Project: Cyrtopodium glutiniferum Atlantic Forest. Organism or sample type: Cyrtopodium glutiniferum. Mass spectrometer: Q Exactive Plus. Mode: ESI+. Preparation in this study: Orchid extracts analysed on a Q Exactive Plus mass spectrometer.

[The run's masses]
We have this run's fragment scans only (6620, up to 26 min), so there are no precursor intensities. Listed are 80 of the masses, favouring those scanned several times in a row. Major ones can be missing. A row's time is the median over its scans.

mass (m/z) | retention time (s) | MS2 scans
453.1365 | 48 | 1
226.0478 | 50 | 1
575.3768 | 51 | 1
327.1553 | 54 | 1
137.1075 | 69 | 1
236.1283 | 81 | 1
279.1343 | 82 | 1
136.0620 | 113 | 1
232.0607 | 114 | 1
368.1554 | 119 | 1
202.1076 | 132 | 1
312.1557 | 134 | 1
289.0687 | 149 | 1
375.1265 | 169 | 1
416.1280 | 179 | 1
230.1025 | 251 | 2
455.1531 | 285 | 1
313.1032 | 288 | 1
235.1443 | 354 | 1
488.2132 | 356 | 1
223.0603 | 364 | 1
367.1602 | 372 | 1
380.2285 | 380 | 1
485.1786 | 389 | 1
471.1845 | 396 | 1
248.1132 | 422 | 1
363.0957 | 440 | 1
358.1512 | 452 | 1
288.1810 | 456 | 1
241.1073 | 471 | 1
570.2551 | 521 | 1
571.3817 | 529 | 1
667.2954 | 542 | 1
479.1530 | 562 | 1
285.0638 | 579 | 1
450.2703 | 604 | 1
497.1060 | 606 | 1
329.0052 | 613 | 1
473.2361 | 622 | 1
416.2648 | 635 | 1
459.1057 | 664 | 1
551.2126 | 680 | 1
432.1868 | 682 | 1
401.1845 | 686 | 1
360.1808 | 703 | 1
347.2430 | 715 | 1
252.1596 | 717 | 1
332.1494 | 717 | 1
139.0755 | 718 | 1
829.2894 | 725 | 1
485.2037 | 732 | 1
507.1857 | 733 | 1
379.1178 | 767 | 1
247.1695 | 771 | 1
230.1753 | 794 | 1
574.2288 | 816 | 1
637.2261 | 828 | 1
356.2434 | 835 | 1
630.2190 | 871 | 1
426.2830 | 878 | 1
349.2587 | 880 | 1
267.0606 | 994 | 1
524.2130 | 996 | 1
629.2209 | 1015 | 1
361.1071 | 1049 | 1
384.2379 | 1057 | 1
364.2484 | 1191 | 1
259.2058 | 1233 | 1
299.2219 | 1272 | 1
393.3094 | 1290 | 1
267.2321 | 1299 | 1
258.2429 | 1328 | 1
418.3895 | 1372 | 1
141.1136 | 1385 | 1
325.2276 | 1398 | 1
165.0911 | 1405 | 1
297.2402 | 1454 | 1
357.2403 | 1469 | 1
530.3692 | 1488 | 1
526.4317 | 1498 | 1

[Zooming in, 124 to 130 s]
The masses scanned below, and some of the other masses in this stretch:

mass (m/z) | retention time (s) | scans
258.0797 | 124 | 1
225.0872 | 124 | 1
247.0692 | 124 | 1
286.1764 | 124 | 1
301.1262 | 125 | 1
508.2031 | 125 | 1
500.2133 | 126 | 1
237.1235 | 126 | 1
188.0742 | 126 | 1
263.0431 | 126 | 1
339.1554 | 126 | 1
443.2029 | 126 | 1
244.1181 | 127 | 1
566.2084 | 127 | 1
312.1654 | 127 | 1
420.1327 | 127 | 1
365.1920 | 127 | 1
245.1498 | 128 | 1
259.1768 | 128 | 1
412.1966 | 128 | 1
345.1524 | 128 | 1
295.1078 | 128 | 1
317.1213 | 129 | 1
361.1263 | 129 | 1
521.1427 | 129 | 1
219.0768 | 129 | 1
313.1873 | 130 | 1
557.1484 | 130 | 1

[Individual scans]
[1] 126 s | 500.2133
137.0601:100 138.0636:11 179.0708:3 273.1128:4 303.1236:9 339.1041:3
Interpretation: Ion C23H34NO11+, likely [M+NH4]+ of C23H30O11; structure open.
Possible structures for C23H30O11 [M+NH4]+ (probability):
  Hovetrichoside A, COc1cc(C(CO)C(OC2OC(CO)C(O)C(O)C2O)c2ccc(O)c(OC)c2)ccc1O: 12%
  COc1cc(C(CO)C(O)c2ccc(OC3OC(CO)C(O)C(O)C3O)c(OC)c2)ccc1O: 11%
  other: 77%
Peak formulas, by exact mass:
  m/z 137.0601 C8H9O2+
  m/z 273.1128 C16H17O4+
  m/z 303.1236 C17H19O5+

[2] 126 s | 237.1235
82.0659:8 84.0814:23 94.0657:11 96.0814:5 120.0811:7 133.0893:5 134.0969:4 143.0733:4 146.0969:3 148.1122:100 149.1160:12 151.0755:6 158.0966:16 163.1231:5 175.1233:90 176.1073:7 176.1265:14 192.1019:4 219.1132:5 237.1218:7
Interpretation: Ion formula C12H17N2O3+; adduct and structure open.
Possible structures for C12H18N2O4 [M+H-H2O]+ (probability):
  pyrraline, NC(CCCCn1c(C=O)ccc1CO)C(=O)O: 25%
  other: 75%
Peak formulas, by exact mass:
  m/z 82.0659 C5H8N+
  m/z 84.0814 C5H10N+
  m/z 94.0657 C6H8N+
  m/z 96.0814 C6H10N+
  m/z 120.0811 C8H10N+
  m/z 134.0969 C9H12N+
  m/z 148.1122 C10H14N+ (C2H3NO3 lost)
  m/z 151.0755 C9H11O2+ (C3H6N2O lost)
  m/z 158.0966 C11H12N+ (CH5NO3 lost)
  m/z 163.1231 C10H15N2+ (C2H2O3 lost)
  m/z 175.1233 C11H15N2+ (CH2O3 lost)
  m/z 176.1073 C11H14NO+ (CH3NO2 lost)
  m/z 192.1019 C11H14NO2+ (CH3NO lost)
  m/z 219.1132 C12H15N2O2+ (H2O lost)
  m/z 237.1218 C12H17N2O3+ (precursor)

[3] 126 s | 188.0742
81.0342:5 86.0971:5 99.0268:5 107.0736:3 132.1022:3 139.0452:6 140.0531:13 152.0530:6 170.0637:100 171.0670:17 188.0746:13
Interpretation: Ion formula C8H14NO2S+; adduct and structure open. Likely class: Azoles.
Peak formulas, by exact mass:
  m/z 81.0342 C5H5O+
  m/z 86.0971 C5H12N+
  m/z 99.0268 C5H7S+ (C3H7NO2 lost)
  m/z 140.0531 C7H10NS+ (CH4O2 lost)
  m/z 152.0530 C8H10NS+ (2 H2O lost)
  m/z 170.0637 C8H12NOS+ (H2O lost)
  m/z 188.0746 C8H14NO2S+ (precursor)

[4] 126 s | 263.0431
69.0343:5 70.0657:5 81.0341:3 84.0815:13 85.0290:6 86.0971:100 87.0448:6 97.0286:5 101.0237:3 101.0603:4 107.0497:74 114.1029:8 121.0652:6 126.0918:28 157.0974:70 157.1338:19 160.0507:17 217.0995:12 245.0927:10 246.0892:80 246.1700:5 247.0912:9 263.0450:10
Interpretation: Ion formula probably C10H12KN2O4+. This ion alone may not settle the call.

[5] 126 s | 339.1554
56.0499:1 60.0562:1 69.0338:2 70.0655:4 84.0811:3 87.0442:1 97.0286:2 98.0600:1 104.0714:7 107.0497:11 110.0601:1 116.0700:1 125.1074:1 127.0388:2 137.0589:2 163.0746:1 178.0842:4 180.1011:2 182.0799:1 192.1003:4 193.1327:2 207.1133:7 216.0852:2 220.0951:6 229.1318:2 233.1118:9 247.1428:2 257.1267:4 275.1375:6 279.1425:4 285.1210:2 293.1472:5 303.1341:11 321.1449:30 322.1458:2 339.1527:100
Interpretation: Mass differences fit H2O to 321.1449, 2 H2O to 303.1341, C5H8O4 to 207.1133. Small ions: 107.0497 C7H7O+, 104.0714 C4H10NO2+, 97.0286 C5H5O2+, 84.0811 C5H10N+, 70.0655 C4H8N+, 69.0338 C4H5O+.

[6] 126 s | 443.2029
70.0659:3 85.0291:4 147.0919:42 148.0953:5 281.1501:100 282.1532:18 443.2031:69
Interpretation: Ion formula probably C20H31N2O9+.
Peak formulas, by exact mass:
  m/z 147.0919 C9H11N2+
  m/z 281.1501 C14H21N2O4+
  m/z 443.2031 C20H31N2O9+ (precursor)

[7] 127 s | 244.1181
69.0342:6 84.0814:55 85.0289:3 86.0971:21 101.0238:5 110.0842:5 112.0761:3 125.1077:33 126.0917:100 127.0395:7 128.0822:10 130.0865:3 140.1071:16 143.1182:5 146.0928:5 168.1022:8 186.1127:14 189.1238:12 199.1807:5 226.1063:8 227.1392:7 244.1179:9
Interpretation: Ion C11H18NO5+, likely [M+H]+ of C11H17NO5; structure open. Likely class: Carboxylic acids and derivatives.
Peak formulas, by exact mass:
  m/z 69.0342 C4H5O+
  m/z 84.0814 C5H10N+
  m/z 86.0971 C5H12N+
  m/z 101.0238 C4H5O3+
  m/z 126.0917 C7H12NO+
  m/z 127.0395 C6H7O3+
  m/z 140.1071 C8H14NO+
  m/z 168.1022 C9H14NO2+ (C2H4O3 lost)
  m/z 186.1127 C9H16NO3+ (C2H2O2 lost)
  m/z 244.1179 C11H18NO5+ (precursor)

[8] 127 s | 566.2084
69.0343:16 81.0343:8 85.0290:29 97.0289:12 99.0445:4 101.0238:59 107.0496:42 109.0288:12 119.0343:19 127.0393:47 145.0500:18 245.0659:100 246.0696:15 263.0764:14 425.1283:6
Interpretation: Ion C23H36NO15+, likely [M+NH4]+ of C23H32O15; structure open. Likely class: Saccharolipids.
Peak formulas, by exact mass:
  m/z 69.0343 C4H5O+
  m/z 81.0343 C5H5O+
  m/z 85.0290 C4H5O2+
  m/z 97.0289 C5H5O2+
  m/z 99.0445 C5H7O2+
  m/z 101.0238 C4H5O3+
  m/z 107.0496 C7H7O+
  m/z 109.0288 C6H5O2+
  m/z 119.0343 C4H7O4+
  m/z 127.0393 C6H7O3+
  m/z 145.0500 C6H9O4+
  m/z 245.0659 C10H13O7+
  m/z 263.0764 C10H15O8+

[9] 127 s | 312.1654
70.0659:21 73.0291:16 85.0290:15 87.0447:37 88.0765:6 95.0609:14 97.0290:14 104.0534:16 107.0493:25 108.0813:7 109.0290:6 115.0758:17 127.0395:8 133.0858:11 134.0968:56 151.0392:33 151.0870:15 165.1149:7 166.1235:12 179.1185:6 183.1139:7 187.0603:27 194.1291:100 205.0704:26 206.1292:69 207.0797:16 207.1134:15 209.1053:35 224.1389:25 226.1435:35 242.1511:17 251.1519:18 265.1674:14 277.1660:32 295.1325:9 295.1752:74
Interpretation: Ion formula probably C12H26NO8+. The call may need more than this one scan.

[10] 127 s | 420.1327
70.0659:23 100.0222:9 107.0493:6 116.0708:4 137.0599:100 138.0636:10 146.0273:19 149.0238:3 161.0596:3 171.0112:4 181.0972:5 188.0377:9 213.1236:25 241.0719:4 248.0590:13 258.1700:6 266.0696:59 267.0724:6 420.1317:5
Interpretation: Ion C17H26NO9S+, likely [M+H]+ of C17H25NO9S; structure open.
Peak formulas, by exact mass:
  m/z 70.0659 C4H8N+
  m/z 100.0222 C4H6NS+
  m/z 107.0493 C7H7O+
  m/z 137.0599 C8H9O2+
  m/z 146.0273 C5H8NO2S+
  m/z 171.0112 C7H7O3S+
  m/z 188.0377 C7H10NO3S+
  m/z 248.0590 C9H14NO5S+
  m/z 266.0696 C9H16NO6S+
  m/z 420.1317 C17H26NO9S+ (precursor)

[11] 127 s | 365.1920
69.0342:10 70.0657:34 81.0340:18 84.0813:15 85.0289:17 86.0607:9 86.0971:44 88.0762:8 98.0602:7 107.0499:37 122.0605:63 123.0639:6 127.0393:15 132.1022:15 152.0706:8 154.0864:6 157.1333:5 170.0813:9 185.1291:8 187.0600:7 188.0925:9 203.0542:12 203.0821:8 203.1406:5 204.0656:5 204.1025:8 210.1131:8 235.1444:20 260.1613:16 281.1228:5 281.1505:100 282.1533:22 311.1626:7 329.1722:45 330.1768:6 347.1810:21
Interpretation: Ion C15H29N2O8+, likely [M+H]+ of C15H28N2O8; structure open. Likely class: Carboxylic acids and derivatives.
Peak formulas, by exact mass:
  m/z 69.0342 C4H5O+
  m/z 70.0657 C4H8N+
  m/z 81.0340 C5H5O+
  m/z 84.0813 C5H10N+
  m/z 85.0289 C4H5O2+
  m/z 86.0607 C4H8NO+
  m/z 86.0971 C5H12N+
  m/z 88.0762 C4H10NO+
  m/z 98.0602 C5H8NO+
  m/z 107.0499 C7H7O+
  m/z 122.0605 C7H8NO+
  m/z 127.0393 C6H7O3+
  m/z 132.1022 C6H14NO2+
  m/z 152.0706 C8H10NO2+
  m/z 154.0864 C8H12NO2+
  m/z 157.1333 C8H17N2O+
  m/z 170.0813 C8H12NO3+
  m/z 185.1291 C9H17N2O2+
  m/z 187.0600 C8H11O5+
  m/z 188.0925 C8H14NO4+
  m/z 203.1406 C9H19N2O3+
  m/z 204.1025 C12H14NO2+
  m/z 235.1444 C13H19N2O2+
  m/z 281.1505 C14H21N2O4+
  m/z 329.1722 C15H25N2O6+ (2 H2O lost)

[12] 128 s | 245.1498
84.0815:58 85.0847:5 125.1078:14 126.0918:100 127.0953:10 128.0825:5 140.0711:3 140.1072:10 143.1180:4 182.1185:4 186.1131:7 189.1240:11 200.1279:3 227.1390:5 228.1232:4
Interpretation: Ion C11H21N2O4+, likely [M+H]+ of C11H20N2O4; structure open. Likely class: Carboxylic acids and derivatives.
Possible structures for C11H20N2O4 [M+H]+ (probability):
  CCC(=O)NC(CCCCNC(C)=O)C(=O)O (in silico): 12%
  other: 88%
Peak formulas, by exact mass:
  m/z 84.0815 C5H10N+
  m/z 125.1078 C7H13N2+
  m/z 126.0918 C7H12NO+
  m/z 140.1072 C8H14NO+
  m/z 143.1180 C7H15N2O+
  m/z 182.1185 C10H16NO2+ (CH5NO2 lost)
  m/z 186.1131 C9H16NO3+ (C2H5NO lost)
  m/z 189.1240 C8H17N2O3+ (C3H4O lost)
  m/z 227.1390 C11H19N2O3+ (H2O lost)
  m/z 228.1232 C11H18NO4+ (NH3 lost)

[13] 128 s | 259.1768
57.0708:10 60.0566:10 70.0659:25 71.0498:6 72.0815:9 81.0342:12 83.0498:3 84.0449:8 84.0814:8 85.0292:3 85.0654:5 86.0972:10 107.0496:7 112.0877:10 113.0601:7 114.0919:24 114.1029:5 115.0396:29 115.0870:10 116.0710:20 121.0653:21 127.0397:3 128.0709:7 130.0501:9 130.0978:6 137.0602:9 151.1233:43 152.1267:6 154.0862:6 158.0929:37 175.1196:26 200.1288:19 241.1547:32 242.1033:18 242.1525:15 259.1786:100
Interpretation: Ion C11H23N4O3+, likely [M+H]+ of C11H22N4O3; structure open. Likely class: Carboxylic acids and derivatives.
Possible structures for C11H22N4O3 [M+H]+ (probability):
  CC(C)CC(=O)NC(CCCNC(=N)N)C(=O)O (in silico): 8%
  Arg-C5:0, CCCCC(=O)NC(CCCNC(=N)N)C(=O)O (in silico): 7%
  other: 85%
Peak formulas, by exact mass:
  m/z 57.0708 C4H9+
  m/z 70.0659 C4H8N+
  m/z 71.0498 C4H7O+
  m/z 72.0815 C4H10N+
  m/z 81.0342 C5H5O+
  m/z 83.0498 C5H7O+
  m/z 84.0449 C4H6NO+
  m/z 84.0814 C5H10N+
  m/z 85.0292 C4H5O2+
  m/z 85.0654 C5H9O+
  m/z 86.0972 C5H12N+
  m/z 107.0496 C7H7O+
  m/z 112.0877 C5H10N3+
  m/z 113.0601 C6H9O2+
  m/z 114.0919 C6H12NO+
  m/z 114.1029 C5H12N3+
  m/z 115.0396 C5H7O3+
  m/z 115.0870 C5H11N2O+
  m/z 116.0710 C5H10NO2+
  m/z 121.0653 C8H9O+
  m/z 127.0397 C6H7O3+
  m/z 128.0709 C6H10NO2+
  m/z 130.0501 C5H8NO3+
  m/z 130.0978 C5H12N3O+
  m/z 137.0602 C8H9O2+
  m/z 151.1233 C9H15N2+
  m/z 154.0862 C8H12NO2+
  m/z 158.0929 C6H12N3O2+
  m/z 175.1196 C6H15N4O2+ (C5H8O lost)
  m/z 200.1288 C10H18NO3+ (CH5N3 lost)
  m/z 259.1786 C11H23N4O3+ (precursor)

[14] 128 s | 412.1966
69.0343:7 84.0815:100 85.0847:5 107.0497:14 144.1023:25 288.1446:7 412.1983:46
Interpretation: Ion C20H30NO8+, likely [M+H]+ of C20H29NO8; structure open.
Peak formulas, by exact mass:
  m/z 69.0343 C4H5O+
  m/z 84.0815 C5H10N+
  m/z 107.0497 C7H7O+
  m/z 144.1023 C7H14NO2+
  m/z 288.1446 C13H22NO6+
  m/z 412.1983 C20H30NO8+ (precursor)

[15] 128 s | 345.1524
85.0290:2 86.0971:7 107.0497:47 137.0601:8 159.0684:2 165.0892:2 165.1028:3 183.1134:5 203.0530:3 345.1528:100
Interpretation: Tentative formulas, best first: C12H21N6O6+, score 0.62. If right, neutral C12H20N6O6, [M+H]+. Assuming C12H21N6O6+: assigned product ions: 183.1134 C9H15N2O2+, 165.1028 C9H13N2O+, 137.0601 C8H9O2+, 107.0497 C7H7O+, 86.0971 C5H12N+.

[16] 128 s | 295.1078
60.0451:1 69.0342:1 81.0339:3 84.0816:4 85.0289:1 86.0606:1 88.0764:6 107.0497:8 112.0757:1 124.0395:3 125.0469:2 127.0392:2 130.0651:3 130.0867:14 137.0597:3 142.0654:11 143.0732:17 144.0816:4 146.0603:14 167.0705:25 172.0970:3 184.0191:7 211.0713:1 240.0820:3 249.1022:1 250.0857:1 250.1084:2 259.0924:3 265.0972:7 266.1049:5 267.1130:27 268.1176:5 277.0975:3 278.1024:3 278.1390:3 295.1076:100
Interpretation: Ion C17H15N2O3+, likely [M+H]+ of C17H14N2O3; structure open.
Peak formulas, by exact mass:
  m/z 60.0451 C2H6NO+
  m/z 81.0339 C5H5O+
  m/z 85.0289 C4H5O2+
  m/z 86.0606 C4H8NO+
  m/z 107.0497 C7H7O+
  m/z 124.0395 C6H6NO2+
  m/z 127.0392 C6H7O3+
  m/z 130.0651 C9H8N+
  m/z 137.0597 C8H9O2+
  m/z 142.0654 C10H8N+
  m/z 143.0732 C10H9N+•
  m/z 144.0816 C10H10N+
  m/z 146.0603 C9H8NO+
  m/z 167.0705 C9H11O3+
  m/z 267.1130 C16H15N2O2+ (CO lost)
  m/z 277.0975 C17H13N2O2+ (H2O lost)
  m/z 295.1076 C17H15N2O3+ (precursor)

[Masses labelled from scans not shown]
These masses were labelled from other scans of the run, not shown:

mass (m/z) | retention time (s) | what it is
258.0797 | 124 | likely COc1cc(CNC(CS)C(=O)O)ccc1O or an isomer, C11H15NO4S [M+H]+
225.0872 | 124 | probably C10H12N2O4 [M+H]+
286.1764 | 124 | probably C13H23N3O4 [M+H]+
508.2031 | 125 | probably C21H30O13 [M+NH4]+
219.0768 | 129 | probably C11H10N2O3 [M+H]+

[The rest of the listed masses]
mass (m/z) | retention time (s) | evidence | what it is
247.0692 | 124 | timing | probably [M+Na]+ of the molecule that gives 225.0872 (C10H12N2O4)
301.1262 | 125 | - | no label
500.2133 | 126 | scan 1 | probably C23H30O11 [M+NH4]+
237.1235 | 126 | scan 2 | C12H17N2O3+
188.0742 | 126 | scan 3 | C8H14NO2S+
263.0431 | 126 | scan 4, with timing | probably [M+K]+ of the molecule that gives 225.0872 (C10H12N2O4)
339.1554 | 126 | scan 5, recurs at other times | no label (perhaps background, or a peak's tail)
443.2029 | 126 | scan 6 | tentatively C20H31N2O9+
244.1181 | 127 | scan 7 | probably C11H17NO5 [M+H]+
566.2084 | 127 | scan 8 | probably C23H32O15 [M+NH4]+
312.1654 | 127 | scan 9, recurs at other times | tentatively C12H26NO8+ (perhaps background, or a peak's tail)
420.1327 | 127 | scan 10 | probably C17H25NO9S [M+H]+
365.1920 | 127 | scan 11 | probably C15H28N2O8 [M+H]+
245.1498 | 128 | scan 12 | probably C11H20N2O4 [M+H]+
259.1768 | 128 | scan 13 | probably C11H22N4O3 [M+H]+
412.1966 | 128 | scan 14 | probably C20H29NO8 [M+H]+
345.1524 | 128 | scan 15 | no label
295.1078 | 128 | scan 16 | probably C17H14N2O3 [M+H]+
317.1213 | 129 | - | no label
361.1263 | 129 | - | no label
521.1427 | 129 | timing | probably [M+K]+ of the molecule that gives 500.2133 (C23H30O11)
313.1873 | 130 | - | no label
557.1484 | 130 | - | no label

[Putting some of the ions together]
- At 124 s, 3 masses probably come from one molecule, C10H12N2O4: 225.0872 [M+H]+, 247.0692 [M+Na]+ and 263.0431 [M+K]+.
- At 126 s, 2 masses probably come from one molecule, C23H30O11: 500.2133 [M+NH4]+ and 521.1427 [M+K]+.